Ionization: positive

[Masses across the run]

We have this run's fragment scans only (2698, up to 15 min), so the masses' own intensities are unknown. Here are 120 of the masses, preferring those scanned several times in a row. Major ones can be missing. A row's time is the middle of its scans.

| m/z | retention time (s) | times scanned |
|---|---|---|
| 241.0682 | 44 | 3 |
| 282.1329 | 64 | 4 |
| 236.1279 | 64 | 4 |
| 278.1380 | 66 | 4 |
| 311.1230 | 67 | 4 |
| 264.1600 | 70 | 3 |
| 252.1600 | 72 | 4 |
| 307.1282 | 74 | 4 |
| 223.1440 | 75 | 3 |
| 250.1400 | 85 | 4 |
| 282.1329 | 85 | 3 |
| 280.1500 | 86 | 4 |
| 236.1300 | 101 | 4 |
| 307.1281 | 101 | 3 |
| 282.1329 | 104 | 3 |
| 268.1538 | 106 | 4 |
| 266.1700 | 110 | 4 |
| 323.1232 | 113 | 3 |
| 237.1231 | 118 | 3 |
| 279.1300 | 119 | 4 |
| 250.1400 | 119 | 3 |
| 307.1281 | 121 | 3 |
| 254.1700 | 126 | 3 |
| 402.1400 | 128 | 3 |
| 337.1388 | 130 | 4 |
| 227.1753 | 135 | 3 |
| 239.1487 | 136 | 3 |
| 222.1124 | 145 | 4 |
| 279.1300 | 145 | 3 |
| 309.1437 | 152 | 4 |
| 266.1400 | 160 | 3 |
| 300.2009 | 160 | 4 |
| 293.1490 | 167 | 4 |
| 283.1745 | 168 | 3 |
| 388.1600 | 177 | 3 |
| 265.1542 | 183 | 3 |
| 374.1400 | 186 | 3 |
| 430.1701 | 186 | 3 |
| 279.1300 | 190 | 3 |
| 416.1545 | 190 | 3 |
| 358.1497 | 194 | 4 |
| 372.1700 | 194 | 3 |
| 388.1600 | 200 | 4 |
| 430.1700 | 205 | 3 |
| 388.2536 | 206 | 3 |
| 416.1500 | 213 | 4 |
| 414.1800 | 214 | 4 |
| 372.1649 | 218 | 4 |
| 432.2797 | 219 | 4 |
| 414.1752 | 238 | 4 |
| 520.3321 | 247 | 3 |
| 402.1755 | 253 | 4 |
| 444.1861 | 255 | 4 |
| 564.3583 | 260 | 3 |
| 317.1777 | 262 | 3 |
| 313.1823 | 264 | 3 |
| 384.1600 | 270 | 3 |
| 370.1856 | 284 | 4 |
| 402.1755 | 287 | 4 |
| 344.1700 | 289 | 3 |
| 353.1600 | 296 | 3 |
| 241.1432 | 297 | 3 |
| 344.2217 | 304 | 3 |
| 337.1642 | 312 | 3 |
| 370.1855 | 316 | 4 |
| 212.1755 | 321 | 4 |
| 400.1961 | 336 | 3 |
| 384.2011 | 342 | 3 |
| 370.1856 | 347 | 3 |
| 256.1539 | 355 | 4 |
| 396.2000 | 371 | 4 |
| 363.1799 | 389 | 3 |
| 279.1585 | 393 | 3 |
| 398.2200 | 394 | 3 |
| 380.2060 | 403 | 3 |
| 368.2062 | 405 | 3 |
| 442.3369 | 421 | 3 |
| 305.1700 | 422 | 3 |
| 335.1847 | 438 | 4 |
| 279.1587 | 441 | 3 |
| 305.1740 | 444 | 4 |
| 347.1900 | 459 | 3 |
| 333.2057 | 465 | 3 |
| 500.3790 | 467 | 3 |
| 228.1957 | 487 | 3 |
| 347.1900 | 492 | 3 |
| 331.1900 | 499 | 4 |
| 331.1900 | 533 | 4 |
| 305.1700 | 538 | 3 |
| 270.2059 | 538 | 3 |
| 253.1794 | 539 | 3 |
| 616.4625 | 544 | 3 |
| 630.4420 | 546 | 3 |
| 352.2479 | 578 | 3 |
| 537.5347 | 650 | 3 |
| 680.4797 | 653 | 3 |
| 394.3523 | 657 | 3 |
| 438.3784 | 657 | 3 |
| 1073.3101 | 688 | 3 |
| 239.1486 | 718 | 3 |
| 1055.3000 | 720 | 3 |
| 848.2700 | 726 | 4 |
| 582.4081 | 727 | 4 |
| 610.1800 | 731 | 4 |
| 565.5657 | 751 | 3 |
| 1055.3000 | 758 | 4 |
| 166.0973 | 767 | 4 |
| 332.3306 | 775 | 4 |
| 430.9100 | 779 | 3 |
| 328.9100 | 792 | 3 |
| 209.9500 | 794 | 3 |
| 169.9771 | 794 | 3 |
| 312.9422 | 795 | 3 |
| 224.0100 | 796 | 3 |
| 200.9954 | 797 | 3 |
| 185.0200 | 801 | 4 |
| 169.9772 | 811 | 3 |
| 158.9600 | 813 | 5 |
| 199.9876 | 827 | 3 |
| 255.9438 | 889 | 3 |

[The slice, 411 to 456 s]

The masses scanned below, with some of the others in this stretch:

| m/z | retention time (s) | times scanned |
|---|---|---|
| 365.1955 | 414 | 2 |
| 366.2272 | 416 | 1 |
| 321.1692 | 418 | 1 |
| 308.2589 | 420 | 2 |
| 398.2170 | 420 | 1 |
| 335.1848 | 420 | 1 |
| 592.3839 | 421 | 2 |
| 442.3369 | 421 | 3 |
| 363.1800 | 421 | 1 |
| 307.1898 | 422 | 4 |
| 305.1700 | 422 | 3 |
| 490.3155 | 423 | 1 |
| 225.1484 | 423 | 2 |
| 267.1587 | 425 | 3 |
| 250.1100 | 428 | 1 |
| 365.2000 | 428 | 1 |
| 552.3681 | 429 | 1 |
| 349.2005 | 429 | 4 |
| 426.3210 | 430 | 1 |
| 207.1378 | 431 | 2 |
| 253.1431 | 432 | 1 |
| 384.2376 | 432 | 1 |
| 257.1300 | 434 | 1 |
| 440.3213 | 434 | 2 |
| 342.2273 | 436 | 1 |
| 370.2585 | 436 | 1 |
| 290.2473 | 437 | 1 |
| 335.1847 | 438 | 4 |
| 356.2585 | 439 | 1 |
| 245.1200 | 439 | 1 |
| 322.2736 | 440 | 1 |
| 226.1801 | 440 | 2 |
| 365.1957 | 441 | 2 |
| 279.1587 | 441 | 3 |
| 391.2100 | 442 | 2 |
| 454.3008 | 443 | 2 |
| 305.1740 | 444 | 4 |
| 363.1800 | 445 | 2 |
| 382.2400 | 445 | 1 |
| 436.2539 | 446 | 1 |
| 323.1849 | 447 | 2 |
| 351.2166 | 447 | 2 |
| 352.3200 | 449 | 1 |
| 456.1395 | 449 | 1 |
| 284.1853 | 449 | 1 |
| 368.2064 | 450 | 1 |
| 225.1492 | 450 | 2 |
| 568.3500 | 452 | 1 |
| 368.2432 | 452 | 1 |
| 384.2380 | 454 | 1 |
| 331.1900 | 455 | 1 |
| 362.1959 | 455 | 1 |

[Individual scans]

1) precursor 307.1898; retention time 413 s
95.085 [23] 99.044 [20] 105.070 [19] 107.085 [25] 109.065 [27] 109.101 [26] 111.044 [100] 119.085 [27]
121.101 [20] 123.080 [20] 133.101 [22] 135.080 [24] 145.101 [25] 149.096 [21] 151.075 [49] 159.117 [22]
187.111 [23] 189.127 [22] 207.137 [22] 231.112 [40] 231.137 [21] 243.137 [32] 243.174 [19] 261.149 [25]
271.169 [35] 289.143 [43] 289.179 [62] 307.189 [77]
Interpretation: Composition C18H27O4+; not identified further.
Peak formulas, by exact mass:
307.189 precursor
289.179 C18H25O3+ (loss of H2O)
271.169 C18H23O2+ (loss of 2 H2O)
261.149 C16H21O3+ (loss of C2H6O)
243.174 C17H23O+ (loss of CH2O2 + H2O)
243.137 C16H19O2+
231.137 C15H19O2+ (loss of C3H8O2)
207.137 C13H19O2+
189.127 C13H17O+
187.111 C13H15O+
159.117 C12H15+
151.075 C9H11O2+
149.096 C10H13O+
135.080 C9H11O+
123.080 C8H11O+
119.085 C9H11+
111.044 C6H7O2+
109.101 C8H13+
109.065 C7H9O+
107.085 C8H11+
105.070 C8H9+
99.044 C5H7O2+
95.085 C7H11+

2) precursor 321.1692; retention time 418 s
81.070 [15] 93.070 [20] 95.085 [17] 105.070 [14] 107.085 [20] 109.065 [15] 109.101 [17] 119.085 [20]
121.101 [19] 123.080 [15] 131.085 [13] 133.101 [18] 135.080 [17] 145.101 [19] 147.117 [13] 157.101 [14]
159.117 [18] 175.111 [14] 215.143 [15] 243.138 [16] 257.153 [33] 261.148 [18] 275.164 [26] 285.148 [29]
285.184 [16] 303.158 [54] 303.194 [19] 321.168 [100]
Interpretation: Ion C18H25O5+, likely [M+H]+ of C18H24O5; structure open.
Peak formulas, by exact mass:
321.168 precursor
303.158 C18H23O4+ (loss of H2O)
285.148 C18H21O3+ (loss of 2 H2O)
275.164 C17H23O3+ (loss of CH2O2)
261.148 C16H21O3+ (loss of C2H4O2)
257.153 C17H21O2+ (loss of CH2O2 + H2O)
243.138 C16H19O2+ (loss of C2H6O3)
215.143 C15H19O+
175.111 C12H15O+
159.117 C12H15+
157.101 C12H13+
147.117 C11H15+
135.080 C9H11O+
131.085 C10H11+
123.080 C8H11O+
119.085 C9H11+
109.101 C8H13+
109.065 C7H9O+
107.085 C8H11+
105.070 C8H9+
95.085 C7H11+
93.070 C7H9+
81.070 C6H9+

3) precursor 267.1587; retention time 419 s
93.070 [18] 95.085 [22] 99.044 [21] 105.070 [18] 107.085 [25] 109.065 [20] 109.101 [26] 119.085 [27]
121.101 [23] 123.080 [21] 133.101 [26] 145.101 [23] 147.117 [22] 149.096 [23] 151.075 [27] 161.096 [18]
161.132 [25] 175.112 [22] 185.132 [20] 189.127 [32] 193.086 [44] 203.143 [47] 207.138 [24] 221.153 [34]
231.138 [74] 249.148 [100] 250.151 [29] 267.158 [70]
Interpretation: Composition C15H23O4+; not identified further. Class: Prenol lipids.
Peak formulas, by exact mass:
267.158 precursor
249.148 C15H21O3+ (loss of H2O)
231.138 C15H19O2+ (loss of 2 H2O)
221.153 C14H21O2+ (loss of CH2O2)
207.138 C13H19O2+ (loss of C2H4O2)
203.143 C14H19O+ (loss of CH2O2 + H2O)
193.086 C11H13O3+ (loss of C4H10O)
189.127 C13H17O+ (loss of C2H6O3)
185.132 C14H17+
175.112 C12H15O+ (loss of C3H8O3)
161.132 C12H17+
161.096 C11H13O+
151.075 C9H11O2+
149.096 C10H13O+
147.117 C11H15+
123.080 C8H11O+
119.085 C9H11+
109.101 C8H13+
109.065 C7H9O+
107.085 C8H11+
105.070 C8H9+
99.044 C5H7O2+
95.085 C7H11+
93.070 C7H9+

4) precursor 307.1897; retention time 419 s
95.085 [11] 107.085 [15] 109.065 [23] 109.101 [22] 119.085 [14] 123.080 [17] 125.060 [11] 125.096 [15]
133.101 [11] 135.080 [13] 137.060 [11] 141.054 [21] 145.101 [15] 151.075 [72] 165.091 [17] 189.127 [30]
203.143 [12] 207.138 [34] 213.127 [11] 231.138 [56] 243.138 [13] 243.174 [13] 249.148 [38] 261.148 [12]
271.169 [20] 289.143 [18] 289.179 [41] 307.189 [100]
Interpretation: Composition C18H27O4+; not identified further.
Peak formulas, by exact mass:
307.189 precursor
289.179 C18H25O3+ (loss of H2O)
271.169 C18H23O2+ (loss of 2 H2O)
261.148 C16H21O3+ (loss of C2H6O)
249.148 C15H21O3+ (loss of C3H6O)
243.174 C17H23O+ (loss of CH2O2 + H2O)
243.138 C16H19O2+
231.138 C15H19O2+ (loss of C3H8O2)
213.127 C15H17O+
207.138 C13H19O2+
203.143 C14H19O+
189.127 C13H17O+
165.091 C10H13O2+
151.075 C9H11O2+
141.054 C7H9O3+
137.060 C8H9O2+
135.080 C9H11O+
125.096 C8H13O+
125.060 C7H9O2+
123.080 C8H11O+
119.085 C9H11+
109.101 C8H13+
109.065 C7H9O+
107.085 C8H11+
95.085 C7H11+

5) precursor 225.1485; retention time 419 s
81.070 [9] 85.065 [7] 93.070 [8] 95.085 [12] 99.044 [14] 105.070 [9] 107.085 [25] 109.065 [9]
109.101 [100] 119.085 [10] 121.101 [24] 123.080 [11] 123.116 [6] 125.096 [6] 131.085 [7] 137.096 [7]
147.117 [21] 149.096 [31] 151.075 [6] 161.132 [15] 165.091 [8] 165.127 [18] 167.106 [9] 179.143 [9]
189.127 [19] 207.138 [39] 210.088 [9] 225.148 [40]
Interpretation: Ion C13H21O3+, likely [M+H]+ of C13H20O3; structure open.
Peak formulas, by exact mass:
225.148 precursor
207.138 C13H19O2+ (loss of H2O)
189.127 C13H17O+ (loss of 2 H2O)
179.143 C12H19O+ (loss of CH2O2)
167.106 C10H15O2+ (loss of C3H6O)
165.127 C11H17O+ (loss of C2H4O2)
165.091 C10H13O2+ (loss of C3H8O)
161.132 C12H17+ (loss of CH2O2 + H2O)
151.075 C9H11O2+ (loss of C4H10O)
149.096 C10H13O+ (loss of C3H8O2)
147.117 C11H15+ (loss of C2H6O3)
137.096 C9H13O+ (loss of C4H8O2)
131.085 C10H11+
125.096 C8H13O+
123.116 C9H15+
123.080 C8H11O+
119.085 C9H11+
109.101 C8H13+
109.065 C7H9O+
107.085 C8H11+
105.070 C8H9+
99.044 C5H7O2+
95.085 C7H11+
93.070 C7H9+
85.065 C5H9O+
81.070 C6H9+

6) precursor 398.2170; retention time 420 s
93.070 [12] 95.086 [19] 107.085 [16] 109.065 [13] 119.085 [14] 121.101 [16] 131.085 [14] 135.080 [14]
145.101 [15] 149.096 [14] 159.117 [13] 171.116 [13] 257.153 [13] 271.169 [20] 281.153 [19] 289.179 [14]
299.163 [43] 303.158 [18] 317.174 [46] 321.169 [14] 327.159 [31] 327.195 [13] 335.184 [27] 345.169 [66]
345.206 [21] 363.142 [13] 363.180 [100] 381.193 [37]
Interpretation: Ion C20H32NO7+, likely [M+NH4]+ of C20H28O7; structure open.
Peak formulas, by exact mass:
363.180 C20H27O6+ (loss of H2O + NH3)
345.169 C20H25O5+ (loss of 2 H2O + NH3)
335.184 C19H27O5+ (loss of CH5NO2)
327.159 C20H23O4+
321.169 C18H25O5+ (loss of C2H7NO2)
317.174 C19H25O4+
303.158 C18H23O4+
299.163 C19H23O3+
289.179 C18H25O3+
281.153 C19H21O2+
271.169 C18H23O2+
257.153 C17H21O2+
171.116 C13H15+
159.117 C12H15+
149.096 C10H13O+
135.080 C9H11O+
131.085 C10H11+
119.085 C9H11+
109.065 C7H9O+
107.085 C8H11+
95.086 C7H11+
93.070 C7H9+

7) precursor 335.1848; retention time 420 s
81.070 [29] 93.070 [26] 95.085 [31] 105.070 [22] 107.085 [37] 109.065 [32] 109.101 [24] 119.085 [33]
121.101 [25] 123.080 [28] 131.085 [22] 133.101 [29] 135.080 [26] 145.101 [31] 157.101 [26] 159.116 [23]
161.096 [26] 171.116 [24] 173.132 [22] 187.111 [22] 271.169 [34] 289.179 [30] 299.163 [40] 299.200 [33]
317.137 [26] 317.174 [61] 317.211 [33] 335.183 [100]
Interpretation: Composition C19H27O5+; not identified further.
Peak formulas, by exact mass:
335.183 precursor
317.174 C19H25O4+ (loss of H2O)
299.163 C19H23O3+ (loss of 2 H2O)
289.179 C18H25O3+ (loss of CH2O2)
271.169 C18H23O2+ (loss of CH2O2 + H2O)
187.111 C13H15O+
173.132 C13H17+
171.116 C13H15+
161.096 C11H13O+
159.116 C12H15+
157.101 C12H13+
135.080 C9H11O+
131.085 C10H11+
123.080 C8H11O+
119.085 C9H11+
109.101 C8H13+
109.065 C7H9O+
107.085 C8H11+
105.070 C8H9+
95.085 C7H11+
93.070 C7H9+
81.070 C6H9+

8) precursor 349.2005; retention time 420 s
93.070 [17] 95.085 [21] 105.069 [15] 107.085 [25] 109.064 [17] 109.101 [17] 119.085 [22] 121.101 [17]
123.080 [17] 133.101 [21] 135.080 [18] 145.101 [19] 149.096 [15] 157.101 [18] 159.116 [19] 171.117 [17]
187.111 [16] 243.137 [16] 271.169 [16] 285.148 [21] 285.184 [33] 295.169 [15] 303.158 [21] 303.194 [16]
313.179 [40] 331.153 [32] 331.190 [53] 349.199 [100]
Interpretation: Composition C20H29O5+; not identified further.
Peak formulas, by exact mass:
349.199 precursor
331.190 C20H27O4+ (loss of H2O)
313.179 C20H25O3+ (loss of 2 H2O)
303.194 C19H27O3+ (loss of CH2O2)
303.158 C18H23O4+ (loss of C2H6O)
295.169 C20H23O2+ (loss of 3 H2O)
285.184 C19H25O2+ (loss of CH2O2 + H2O)
285.148 C18H21O3+
271.169 C18H23O2+ (loss of C2H6O3)
243.137 C16H19O2+
187.111 C13H15O+
171.117 C13H15+
159.116 C12H15+
157.101 C12H13+
149.096 C10H13O+
135.080 C9H11O+
123.080 C8H11O+
119.085 C9H11+
109.101 C8H13+
109.064 C7H9O+
107.085 C8H11+
105.069 C8H9+
95.085 C7H11+
93.070 C7H9+

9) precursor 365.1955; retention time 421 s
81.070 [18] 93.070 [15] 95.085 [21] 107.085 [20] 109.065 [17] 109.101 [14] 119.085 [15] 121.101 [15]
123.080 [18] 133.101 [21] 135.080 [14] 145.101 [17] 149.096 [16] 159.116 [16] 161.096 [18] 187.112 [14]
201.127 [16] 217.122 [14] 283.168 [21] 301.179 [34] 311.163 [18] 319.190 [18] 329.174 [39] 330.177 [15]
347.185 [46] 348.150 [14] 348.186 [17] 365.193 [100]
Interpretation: Ion C20H29O6+, likely [M+H]+ of C20H28O6; structure open.
Peak formulas, by exact mass:
365.193 precursor
347.185 C20H27O5+ (loss of H2O)
329.174 C20H25O4+ (loss of 2 H2O)
319.190 C19H27O4+ (loss of CH2O2)
311.163 C20H23O3+ (loss of 3 H2O)
301.179 C19H25O3+ (loss of CH2O2 + H2O)
283.168 C19H23O2+
217.122 C14H17O2+
201.127 C14H17O+
187.112 C13H15O+
161.096 C11H13O+
159.116 C12H15+
149.096 C10H13O+
135.080 C9H11O+
123.080 C8H11O+
119.085 C9H11+
109.101 C8H13+
109.065 C7H9O+
107.085 C8H11+
95.085 C7H11+
93.070 C7H9+
81.070 C6H9+

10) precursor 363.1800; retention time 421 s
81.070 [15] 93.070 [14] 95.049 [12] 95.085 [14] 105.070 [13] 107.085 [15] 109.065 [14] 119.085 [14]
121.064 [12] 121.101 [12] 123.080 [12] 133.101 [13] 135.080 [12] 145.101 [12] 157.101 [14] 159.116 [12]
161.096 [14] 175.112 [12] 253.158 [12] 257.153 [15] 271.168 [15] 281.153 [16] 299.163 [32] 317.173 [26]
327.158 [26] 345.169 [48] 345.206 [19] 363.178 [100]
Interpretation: Elutes with scan 6, and together they fit one molecule, C20H28O7, as [M+NH4]+ there and [M+H-H2O]+ here. So this ion is probably C20H27O6+.
Peak formulas, by exact mass:
363.178 precursor
345.169 C20H25O5+ (loss of H2O)
327.158 C20H23O4+ (loss of 2 H2O)
299.163 C19H23O3+ (loss of CH2O2 + H2O)
281.153 C19H21O2+
271.168 C18H23O2+ (loss of C2H4O4)
257.153 C17H21O2+
253.158 C18H21O+
175.112 C12H15O+
161.096 C11H13O+
159.116 C12H15+
157.101 C12H13+
135.080 C9H11O+
123.080 C8H11O+
121.064 C8H9O+
119.085 C9H11+
109.065 C7H9O+
107.085 C8H11+
105.070 C8H9+
95.085 C7H11+
95.049 C6H7O+
93.070 C7H9+
81.070 C6H9+

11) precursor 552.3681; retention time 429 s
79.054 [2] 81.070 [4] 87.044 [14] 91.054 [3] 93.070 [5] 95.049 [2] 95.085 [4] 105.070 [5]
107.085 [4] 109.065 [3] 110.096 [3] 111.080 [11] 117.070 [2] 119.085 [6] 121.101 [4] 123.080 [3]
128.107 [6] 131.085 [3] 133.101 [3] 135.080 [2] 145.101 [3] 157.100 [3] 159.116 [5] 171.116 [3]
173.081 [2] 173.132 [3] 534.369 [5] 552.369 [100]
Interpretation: Candidate ion formulas, none certain: C34H50NO5+, score 0.73. If C34H50NO5+: fragments: 173.132 C13H17+, 173.081 C8H13O4+, 171.116 C13H15+, 159.116 C12H15+, 157.100 C12H13+, 135.080 C9H11O+, 131.085 C10H11+, 128.107 C7H14NO+, 123.080 C8H11O+, 119.085 C9H11+, 117.070 C9H9+, 111.080 C7H11O+, 110.096 C7H12N+, 109.065 C7H9O+, 107.085 C8H11+, 105.070 C8H9+, 95.085 C7H11+, 95.049 C6H7O+, 93.070 C7H9+, 91.054 C7H7+, 87.044 C4H7O2+, 81.070 C6H9+, 79.054 C6H7+.

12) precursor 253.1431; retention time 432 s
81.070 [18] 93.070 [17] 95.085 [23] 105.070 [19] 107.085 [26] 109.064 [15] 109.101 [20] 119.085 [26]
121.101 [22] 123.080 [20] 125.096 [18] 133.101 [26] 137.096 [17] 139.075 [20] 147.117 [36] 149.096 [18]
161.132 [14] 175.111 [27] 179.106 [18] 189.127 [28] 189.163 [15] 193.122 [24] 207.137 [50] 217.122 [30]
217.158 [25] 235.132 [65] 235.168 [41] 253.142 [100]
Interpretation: Ion C14H21O4+, likely [M+H]+ of C14H20O4; structure open.
Chance of each structure for C14H20O4 [M+H]+:
18% CC1CCC2CC(=O)OC3OC4(C)CCC1C23O4
82% other
Peak formulas, by exact mass:
253.142 precursor
235.132 C14H19O3+ (loss of H2O)
217.122 C14H17O2+ (loss of 2 H2O)
207.137 C13H19O2+ (loss of CH2O2)
193.122 C12H17O2+ (loss of C2H4O2)
189.127 C13H17O+ (loss of CH2O2 + H2O)
179.106 C11H15O2+ (loss of C3H6O2)
175.111 C12H15O+ (loss of C2H6O3)
161.132 C12H17+ (loss of C2H4O4)
149.096 C10H13O+
147.117 C11H15+
139.075 C8H11O2+
137.096 C9H13O+
125.096 C8H13O+
123.080 C8H11O+
119.085 C9H11+
109.101 C8H13+
109.064 C7H9O+
107.085 C8H11+
105.070 C8H9+
95.085 C7H11+
93.070 C7H9+
81.070 C6H9+

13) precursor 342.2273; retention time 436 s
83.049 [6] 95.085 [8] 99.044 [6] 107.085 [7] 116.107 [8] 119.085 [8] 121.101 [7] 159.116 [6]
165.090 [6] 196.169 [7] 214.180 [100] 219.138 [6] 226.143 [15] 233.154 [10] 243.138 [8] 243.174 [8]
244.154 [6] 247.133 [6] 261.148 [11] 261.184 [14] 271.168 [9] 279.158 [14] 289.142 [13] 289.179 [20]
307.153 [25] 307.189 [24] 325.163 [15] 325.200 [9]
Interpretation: Best ion formula, uncertain: C18H32NO5+.
Peak formulas, by exact mass:
325.200 C18H29O5+ (loss of NH3)
307.189 C18H27O4+ (loss of H2O + NH3)
289.179 C18H25O3+ (loss of 2 H2O + NH3)
279.158 C16H23O4+
271.168 C18H23O2+
261.184 C17H25O2+
261.148 C16H21O3+
247.133 C15H19O3+
244.154 C12H22NO4+ (loss of C6H10O)
243.174 C17H23O+
243.138 C16H19O2+
233.154 C15H21O2+
226.143 C12H20NO3+
214.180 C12H24NO2+
196.169 C12H22NO+
165.090 C10H13O2+
159.116 C12H15+
119.085 C9H11+
107.085 C8H11+
99.044 C5H7O2+
95.085 C7H11+
83.049 C5H7O+

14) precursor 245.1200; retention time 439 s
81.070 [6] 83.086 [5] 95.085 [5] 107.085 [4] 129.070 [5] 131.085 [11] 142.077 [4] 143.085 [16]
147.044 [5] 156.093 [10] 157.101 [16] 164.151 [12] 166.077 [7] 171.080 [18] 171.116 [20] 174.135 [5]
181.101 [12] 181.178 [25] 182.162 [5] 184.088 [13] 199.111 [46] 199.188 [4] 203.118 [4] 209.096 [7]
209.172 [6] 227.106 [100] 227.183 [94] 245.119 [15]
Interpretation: Low-mass fragments fit 81.070 C6H9+.

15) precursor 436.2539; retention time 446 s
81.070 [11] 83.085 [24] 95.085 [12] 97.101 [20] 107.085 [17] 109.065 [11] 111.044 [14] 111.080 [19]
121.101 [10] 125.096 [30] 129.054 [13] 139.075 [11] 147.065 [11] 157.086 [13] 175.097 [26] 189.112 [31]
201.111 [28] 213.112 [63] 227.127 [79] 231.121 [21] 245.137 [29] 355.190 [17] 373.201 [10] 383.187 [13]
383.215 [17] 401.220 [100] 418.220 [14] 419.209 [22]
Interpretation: Composition C20H38NO9+; not identified further. Class: Glycerolipids.
Peak formulas, by exact mass:
418.220 C20H34O9+•
245.137 C12H21O5+
231.121 C11H19O5+
227.127 C12H19O4+
213.112 C11H17O4+
201.111 C10H17O4+
189.112 C9H17O4+
175.097 C8H15O4+
157.086 C8H13O3+
147.065 C6H11O4+
139.075 C8H11O2+
129.054 C6H9O3+
125.096 C8H13O+
111.080 C7H11O+
111.044 C6H7O2+
109.065 C7H9O+
107.085 C8H11+
97.101 C7H13+
95.085 C7H11+
83.085 C6H11+
81.070 C6H9+

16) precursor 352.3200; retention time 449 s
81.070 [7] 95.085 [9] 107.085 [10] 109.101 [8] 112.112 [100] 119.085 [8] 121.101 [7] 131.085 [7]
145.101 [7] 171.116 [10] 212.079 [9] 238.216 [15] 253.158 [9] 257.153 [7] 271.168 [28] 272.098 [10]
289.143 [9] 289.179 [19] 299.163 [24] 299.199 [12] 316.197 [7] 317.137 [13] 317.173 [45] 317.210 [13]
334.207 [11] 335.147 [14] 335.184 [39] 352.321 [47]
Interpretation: Low-mass fragments fit 131.085 C10H11+, 119.085 C9H11+, 112.112 C7H14N+, 109.101 C8H13+, 107.085 C8H11+, 95.085 C7H11+, 81.070 C6H9+.

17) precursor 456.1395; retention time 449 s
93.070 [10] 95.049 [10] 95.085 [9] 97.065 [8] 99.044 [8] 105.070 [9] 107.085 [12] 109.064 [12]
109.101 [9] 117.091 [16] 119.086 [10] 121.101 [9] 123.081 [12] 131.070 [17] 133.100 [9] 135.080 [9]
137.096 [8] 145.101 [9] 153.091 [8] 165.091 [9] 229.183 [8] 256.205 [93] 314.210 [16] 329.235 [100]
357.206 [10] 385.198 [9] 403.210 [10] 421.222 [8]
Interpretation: Low-mass fragments fit 137.096 C9H13O+, 135.080 C9H11O+, 131.070 C6H11O3+, 123.081 C8H11O+, 119.086 C9H11+, 117.091 C6H13O2+, 109.101 C8H13+, 109.064 C7H9O+, 107.085 C8H11+, 105.070 C8H9+, 99.044 C5H7O2+, 97.065 C6H9O+, 95.085 C7H11+, 95.049 C6H7O+, 93.070 C7H9+.

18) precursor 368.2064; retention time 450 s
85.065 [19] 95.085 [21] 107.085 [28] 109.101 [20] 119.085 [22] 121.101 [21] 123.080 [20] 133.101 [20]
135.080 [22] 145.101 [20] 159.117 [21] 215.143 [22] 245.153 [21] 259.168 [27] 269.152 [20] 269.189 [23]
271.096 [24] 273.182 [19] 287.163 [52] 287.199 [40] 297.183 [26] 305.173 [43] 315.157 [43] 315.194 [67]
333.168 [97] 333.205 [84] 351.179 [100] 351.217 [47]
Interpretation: Ion C19H30NO6+, likely [M+NH4]+ of C19H26O6; structure open. This scan alone may not settle the call.
Peak formulas, by exact mass:
351.179 C19H27O6+ (loss of NH3)
333.168 C19H25O5+ (loss of H2O + NH3)
305.173 C18H25O4+ (loss of CH5NO2)
287.163 C18H23O3+
269.152 C18H21O2+
259.168 C17H23O2+
245.153 C16H21O2+
215.143 C15H19O+
159.117 C12H15+
135.080 C9H11O+
123.080 C8H11O+
119.085 C9H11+
109.101 C8H13+
107.085 C8H11+
95.085 C7H11+
85.065 C5H9O+

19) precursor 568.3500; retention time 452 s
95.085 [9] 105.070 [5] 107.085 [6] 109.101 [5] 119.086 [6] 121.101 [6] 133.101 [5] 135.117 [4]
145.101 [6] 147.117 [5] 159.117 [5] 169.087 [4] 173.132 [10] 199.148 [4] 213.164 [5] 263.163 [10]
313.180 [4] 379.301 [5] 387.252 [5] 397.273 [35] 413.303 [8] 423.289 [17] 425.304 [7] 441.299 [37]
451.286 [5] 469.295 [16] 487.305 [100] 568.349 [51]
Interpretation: Low-mass fragments fit 173.132 C13H17+, 119.086 C9H11+, 109.101 C8H13+, 107.085 C8H11+, 95.085 C7H11+.

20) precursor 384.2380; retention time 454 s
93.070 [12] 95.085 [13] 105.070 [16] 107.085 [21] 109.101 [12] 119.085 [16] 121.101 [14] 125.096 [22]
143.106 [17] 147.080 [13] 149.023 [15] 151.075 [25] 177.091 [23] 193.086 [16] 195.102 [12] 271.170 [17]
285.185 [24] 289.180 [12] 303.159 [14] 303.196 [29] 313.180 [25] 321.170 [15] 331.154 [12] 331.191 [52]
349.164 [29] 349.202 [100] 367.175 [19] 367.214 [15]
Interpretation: Ion C20H34NO6+, likely [M+NH4]+ of C20H30O6; structure open.
Peak formulas, by exact mass:
313.180 C20H25O3+
303.196 C19H27O3+
303.159 C18H23O4+
289.180 C18H25O3+
285.185 C19H25O2+
271.170 C18H23O2+
195.102 C11H15O3+
193.086 C11H13O3+
177.091 C11H13O2+
151.075 C9H11O2+
149.023 C8H5O3+
147.080 C10H11O+
143.106 C8H15O2+
125.096 C8H13O+
119.085 C9H11+
109.101 C8H13+
107.085 C8H11+
105.070 C8H9+
95.085 C7H11+
93.070 C7H9+

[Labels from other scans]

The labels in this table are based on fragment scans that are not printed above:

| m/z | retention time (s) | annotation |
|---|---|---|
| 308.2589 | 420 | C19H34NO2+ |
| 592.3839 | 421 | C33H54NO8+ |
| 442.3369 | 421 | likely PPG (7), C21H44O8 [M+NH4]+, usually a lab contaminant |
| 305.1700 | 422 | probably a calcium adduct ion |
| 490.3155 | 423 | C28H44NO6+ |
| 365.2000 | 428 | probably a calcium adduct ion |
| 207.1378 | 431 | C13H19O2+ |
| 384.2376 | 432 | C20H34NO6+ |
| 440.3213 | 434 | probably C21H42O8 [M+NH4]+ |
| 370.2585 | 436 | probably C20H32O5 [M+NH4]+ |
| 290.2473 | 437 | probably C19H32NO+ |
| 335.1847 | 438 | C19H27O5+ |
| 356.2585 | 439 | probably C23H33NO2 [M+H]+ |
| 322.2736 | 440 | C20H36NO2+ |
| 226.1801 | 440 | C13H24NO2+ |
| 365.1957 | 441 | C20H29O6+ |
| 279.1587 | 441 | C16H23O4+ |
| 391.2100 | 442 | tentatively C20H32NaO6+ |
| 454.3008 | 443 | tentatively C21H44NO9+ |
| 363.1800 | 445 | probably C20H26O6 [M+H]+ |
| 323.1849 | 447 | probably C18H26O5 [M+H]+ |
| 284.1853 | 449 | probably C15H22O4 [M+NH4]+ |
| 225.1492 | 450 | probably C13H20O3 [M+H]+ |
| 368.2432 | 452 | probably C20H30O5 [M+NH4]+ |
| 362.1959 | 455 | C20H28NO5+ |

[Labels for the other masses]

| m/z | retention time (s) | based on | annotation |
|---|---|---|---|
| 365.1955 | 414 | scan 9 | probably C20H28O6 [M+H]+ |
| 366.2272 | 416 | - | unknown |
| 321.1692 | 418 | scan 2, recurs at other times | probably C18H24O5 [M+H]+ (perhaps background, or a peak's tail) |
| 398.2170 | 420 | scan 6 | probably C20H28O7 [M+NH4]+ |
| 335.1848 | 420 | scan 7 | C19H27O5+ |
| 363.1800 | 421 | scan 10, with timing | probably [M+H-H2O]+ of the molecule that gives 398.2170 (C20H28O7) |
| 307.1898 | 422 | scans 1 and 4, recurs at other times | C18H27O4+ (perhaps background, or a peak's tail) |
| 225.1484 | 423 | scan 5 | probably C13H20O3 [M+H]+ |
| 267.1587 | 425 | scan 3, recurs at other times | C15H23O4+ (perhaps background, or a peak's tail) |
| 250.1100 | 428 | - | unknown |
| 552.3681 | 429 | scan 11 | unknown |
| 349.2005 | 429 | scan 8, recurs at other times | C20H29O5+ (perhaps background, or a peak's tail) |
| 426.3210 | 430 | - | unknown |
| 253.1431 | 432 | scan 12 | probably C14H20O4 [M+H]+ |
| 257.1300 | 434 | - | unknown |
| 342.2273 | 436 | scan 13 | tentatively C18H32NO5+ |
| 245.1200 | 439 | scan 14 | unknown |
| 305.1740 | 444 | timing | probably [M+H-H2O]+ of the molecule that gives 323.1849 (C18H26O5) |
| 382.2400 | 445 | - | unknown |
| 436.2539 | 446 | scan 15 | C20H38NO9+ |
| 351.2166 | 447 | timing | probably [M+H]+ of the molecule that gives 368.2432 (C20H30O5) |
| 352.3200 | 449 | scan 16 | unknown |
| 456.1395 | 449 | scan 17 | unknown |
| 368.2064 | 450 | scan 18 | probably C19H26O6 [M+NH4]+ |
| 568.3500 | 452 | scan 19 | unknown |
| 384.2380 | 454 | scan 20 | probably C20H30O6 [M+NH4]+ |
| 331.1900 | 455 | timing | probably [M+H-2H2O]+ of the molecule that gives 384.2380 (C20H30O6) |

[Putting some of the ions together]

- At 420 s, 2 masses probably come from one molecule, C20H28O7: 398.2170 [M+NH4]+ and 363.1800 [M+H-H2O]+.
- At 447 s, 2 masses probably come from one molecule, C18H26O5: 323.1849 [M+H]+ and 305.1740 [M+H-H2O]+.
- At 452 s, 2 masses probably come from one molecule, C20H30O5: 368.2432 [M+NH4]+ and 351.2166 [M+H]+.
- At 454 s, 2 masses probably come from one molecule, C20H30O6: 384.2380 [M+NH4]+ and 331.1900 [M+H-2H2O]+.